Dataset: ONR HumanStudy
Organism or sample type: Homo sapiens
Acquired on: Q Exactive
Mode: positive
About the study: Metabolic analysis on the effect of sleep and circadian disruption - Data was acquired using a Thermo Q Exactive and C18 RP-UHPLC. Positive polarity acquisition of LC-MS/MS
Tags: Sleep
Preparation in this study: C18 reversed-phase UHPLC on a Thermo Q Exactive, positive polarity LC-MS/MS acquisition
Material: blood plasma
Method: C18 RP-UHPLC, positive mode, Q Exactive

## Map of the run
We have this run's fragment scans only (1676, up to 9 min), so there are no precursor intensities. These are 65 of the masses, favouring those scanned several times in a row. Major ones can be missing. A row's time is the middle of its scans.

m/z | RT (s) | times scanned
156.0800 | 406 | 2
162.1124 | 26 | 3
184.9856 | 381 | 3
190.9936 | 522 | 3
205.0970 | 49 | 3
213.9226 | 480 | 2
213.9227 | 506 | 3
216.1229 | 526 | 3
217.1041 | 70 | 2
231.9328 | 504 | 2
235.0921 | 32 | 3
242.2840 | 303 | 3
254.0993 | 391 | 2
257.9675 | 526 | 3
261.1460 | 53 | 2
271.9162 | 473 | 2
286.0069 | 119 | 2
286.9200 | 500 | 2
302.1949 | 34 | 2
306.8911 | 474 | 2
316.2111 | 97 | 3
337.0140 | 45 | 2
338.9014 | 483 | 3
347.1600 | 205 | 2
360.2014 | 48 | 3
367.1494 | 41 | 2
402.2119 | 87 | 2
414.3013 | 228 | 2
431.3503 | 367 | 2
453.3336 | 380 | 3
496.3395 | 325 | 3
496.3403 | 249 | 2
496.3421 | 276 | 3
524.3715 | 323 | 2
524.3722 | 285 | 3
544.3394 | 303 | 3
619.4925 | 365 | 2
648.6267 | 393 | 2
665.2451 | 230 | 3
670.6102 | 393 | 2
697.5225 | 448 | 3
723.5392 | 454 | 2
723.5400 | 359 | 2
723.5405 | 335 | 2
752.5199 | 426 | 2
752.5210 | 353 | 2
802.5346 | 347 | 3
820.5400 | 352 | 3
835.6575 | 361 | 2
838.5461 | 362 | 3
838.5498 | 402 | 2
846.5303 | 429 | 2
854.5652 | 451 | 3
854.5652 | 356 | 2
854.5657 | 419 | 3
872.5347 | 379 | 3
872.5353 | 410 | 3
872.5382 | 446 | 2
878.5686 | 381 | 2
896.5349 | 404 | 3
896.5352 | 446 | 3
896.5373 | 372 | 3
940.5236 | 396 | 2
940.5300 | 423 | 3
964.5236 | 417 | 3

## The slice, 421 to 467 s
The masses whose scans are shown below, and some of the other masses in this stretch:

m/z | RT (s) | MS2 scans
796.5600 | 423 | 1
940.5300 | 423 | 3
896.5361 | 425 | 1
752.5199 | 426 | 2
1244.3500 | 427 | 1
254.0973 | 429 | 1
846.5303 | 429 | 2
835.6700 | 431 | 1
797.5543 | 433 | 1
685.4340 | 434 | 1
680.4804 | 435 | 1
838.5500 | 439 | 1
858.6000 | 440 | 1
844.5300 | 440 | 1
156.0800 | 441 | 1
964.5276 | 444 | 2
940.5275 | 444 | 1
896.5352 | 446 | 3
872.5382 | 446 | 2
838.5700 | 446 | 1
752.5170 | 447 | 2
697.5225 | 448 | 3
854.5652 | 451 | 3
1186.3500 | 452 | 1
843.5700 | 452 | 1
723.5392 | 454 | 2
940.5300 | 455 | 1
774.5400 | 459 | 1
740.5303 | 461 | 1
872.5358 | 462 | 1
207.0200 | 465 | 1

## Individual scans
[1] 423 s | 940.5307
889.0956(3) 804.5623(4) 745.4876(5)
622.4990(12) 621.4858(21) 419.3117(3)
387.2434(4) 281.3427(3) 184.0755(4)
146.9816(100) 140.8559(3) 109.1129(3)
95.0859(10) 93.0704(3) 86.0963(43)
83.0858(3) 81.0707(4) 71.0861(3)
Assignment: Small ions: 95.0859 C7H11+, 86.0963 C5H12N+.

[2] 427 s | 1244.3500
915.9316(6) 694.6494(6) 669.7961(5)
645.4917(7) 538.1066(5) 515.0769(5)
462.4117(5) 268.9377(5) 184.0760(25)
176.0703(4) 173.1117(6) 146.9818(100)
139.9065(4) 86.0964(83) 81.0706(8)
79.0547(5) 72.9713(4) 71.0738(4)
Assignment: Small ions: 86.0964 C5H12N+, 81.0706 C6H9+.

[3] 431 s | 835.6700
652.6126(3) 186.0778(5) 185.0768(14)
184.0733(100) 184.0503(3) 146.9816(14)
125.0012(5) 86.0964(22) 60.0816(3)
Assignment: Best ion formula, uncertain: C47H93N2NaO6P+. A better scan would help confirm this.
Fragment ions:
86.0964: C5H12N+
146.9816: C2H5NaO4P+

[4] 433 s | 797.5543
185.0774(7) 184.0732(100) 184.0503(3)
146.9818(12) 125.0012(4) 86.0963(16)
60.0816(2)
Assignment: Best ion formula, uncertain: C45H79N2NaO6P+. This ion alone may not settle the call.
Fragment ions:
86.0963: C5H12N+
146.9818: C2H5NaO4P+

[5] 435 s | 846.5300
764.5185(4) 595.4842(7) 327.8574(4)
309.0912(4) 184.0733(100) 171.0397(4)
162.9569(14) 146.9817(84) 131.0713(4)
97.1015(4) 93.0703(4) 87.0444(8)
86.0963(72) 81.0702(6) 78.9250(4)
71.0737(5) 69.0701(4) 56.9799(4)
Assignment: Small ions: 87.0444 C4H7O2+, 86.0963 C5H12N+, 81.0702 C6H9+.

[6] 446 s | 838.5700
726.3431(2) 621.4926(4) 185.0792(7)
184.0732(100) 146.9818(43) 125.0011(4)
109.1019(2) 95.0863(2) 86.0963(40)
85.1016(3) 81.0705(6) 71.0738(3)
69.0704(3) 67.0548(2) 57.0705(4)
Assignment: Best ion formula, uncertain: C48H82NNaO7P+. This ion alone may not settle the call.
Fragment ions:
81.0705: C6H9+
86.0963: C5H12N+
146.9818: C2H5NaO4P+

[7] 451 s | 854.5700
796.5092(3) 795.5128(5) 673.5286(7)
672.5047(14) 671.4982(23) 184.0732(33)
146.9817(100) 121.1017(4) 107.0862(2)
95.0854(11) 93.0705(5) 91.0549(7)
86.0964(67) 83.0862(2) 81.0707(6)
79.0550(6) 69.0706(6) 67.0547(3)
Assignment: Tentatively the lipid PC 40:7 (C48H82NO8P, [M+Na]+).
Fragment ions:
69.0706: C5H9+
79.0550: C6H7+
81.0707: C6H9+
86.0964: C5H12N+
91.0549: C7H7+
93.0705: C7H9+
95.0854: C7H11+
121.1017: C9H13+
146.9817: C2H5NaO4P+

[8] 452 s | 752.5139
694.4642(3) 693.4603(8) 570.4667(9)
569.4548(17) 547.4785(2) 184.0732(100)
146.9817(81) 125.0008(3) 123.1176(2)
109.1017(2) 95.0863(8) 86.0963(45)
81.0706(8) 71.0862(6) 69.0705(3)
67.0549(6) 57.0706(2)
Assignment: Best ion formula, uncertain: C40H76NNaO8P+. Class: Glycerophospholipids.
Fragment ions:
67.0549: C5H7+
71.0862: C5H11+
81.0706: C6H9+
86.0963: C5H12N+
95.0863: C7H11+
146.9817: C2H5NaO4P+

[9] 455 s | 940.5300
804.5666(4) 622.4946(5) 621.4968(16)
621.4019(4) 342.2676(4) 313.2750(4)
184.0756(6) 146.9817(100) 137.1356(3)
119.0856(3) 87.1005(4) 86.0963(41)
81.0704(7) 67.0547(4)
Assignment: Small ions: 86.0963 C5H12N+, 81.0704 C6H9+.

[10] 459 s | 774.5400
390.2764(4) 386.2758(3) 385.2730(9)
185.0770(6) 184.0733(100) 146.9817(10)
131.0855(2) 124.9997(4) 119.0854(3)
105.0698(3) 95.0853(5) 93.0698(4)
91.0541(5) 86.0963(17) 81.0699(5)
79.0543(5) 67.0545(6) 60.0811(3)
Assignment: Best ion formula, uncertain: C43H78NNaO7P+. This ion alone may not settle the call.
Fragment ions:
67.0545: C5H7+
79.0543: C6H7+
81.0699: C6H9+
86.0963: C5H12N+
91.0541: C7H7+
93.0698: C7H9+
95.0853: C7H11+
146.9817: C2H5NaO4P+

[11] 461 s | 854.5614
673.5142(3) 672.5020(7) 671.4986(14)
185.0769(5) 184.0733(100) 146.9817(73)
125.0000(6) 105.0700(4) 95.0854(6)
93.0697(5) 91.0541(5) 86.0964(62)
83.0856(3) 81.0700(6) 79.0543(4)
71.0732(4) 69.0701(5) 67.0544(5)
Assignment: Small ions: 95.0854 C7H11+, 86.0964 C5H12N+, 81.0700 C6H9+.

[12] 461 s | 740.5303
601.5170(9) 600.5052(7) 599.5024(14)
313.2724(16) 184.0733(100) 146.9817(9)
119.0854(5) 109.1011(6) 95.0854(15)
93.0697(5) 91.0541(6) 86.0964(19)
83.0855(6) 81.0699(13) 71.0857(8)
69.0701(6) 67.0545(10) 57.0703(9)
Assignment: Small ions: 119.0854 C9H11+, 109.1011 C8H13+, 95.0854 C7H11+, 93.0697 C7H9+, 91.0541 C7H7+, 86.0964 C5H12N+, 83.0855 C6H11+, 81.0699 C6H9+, 71.0857 C5H11+, 69.0701 C5H9+, 67.0545 C5H7+, 57.0703 C4H9+.

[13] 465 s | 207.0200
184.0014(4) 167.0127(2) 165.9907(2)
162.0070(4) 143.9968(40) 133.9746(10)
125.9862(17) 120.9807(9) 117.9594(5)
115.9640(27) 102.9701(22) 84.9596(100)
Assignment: Reads as inorganic or metal-containing ion.

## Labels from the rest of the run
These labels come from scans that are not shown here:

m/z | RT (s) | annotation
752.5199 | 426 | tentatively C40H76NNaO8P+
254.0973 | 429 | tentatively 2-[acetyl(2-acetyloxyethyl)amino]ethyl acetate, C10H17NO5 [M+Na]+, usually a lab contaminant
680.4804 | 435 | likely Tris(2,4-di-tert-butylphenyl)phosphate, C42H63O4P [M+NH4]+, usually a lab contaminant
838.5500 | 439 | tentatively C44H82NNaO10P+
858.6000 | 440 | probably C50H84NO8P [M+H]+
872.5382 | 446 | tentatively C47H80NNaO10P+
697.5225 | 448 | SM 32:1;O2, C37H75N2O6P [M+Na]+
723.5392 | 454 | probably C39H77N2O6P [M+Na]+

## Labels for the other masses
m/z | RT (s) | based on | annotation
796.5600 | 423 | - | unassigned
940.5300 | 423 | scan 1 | unassigned
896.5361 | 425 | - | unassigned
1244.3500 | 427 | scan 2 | unassigned
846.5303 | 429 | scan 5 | unassigned
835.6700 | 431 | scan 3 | tentatively C47H93N2NaO6P+
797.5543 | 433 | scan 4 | tentatively C45H79N2NaO6P+
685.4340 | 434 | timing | probably [M+Na]+ of the molecule that gives 680.4804 (likely Tris(2,4-di-tert-butylphenyl)phosphate), usually a lab contaminant
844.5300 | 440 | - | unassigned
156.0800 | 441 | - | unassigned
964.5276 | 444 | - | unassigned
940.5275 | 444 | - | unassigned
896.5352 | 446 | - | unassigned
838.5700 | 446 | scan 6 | tentatively C48H82NNaO7P+
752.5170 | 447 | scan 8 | tentatively C40H76NNaO8P+
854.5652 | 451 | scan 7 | tentatively PC 40:7, C48H82NO8P [M+Na]+
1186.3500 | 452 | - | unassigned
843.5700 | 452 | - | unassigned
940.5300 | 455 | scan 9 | unassigned
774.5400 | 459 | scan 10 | tentatively C43H78NNaO7P+
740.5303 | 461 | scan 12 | unassigned
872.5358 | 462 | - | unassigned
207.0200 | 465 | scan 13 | probably an inorganic or metal-containing ion

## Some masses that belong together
- At 435 s, 2 masses probably come from one molecule, likely Tris(2,4-di-tert-butylphenyl)phosphate (C42H63O4P), usually a lab contaminant: 680.4804 [M+NH4]+ and 685.4340 [M+Na]+.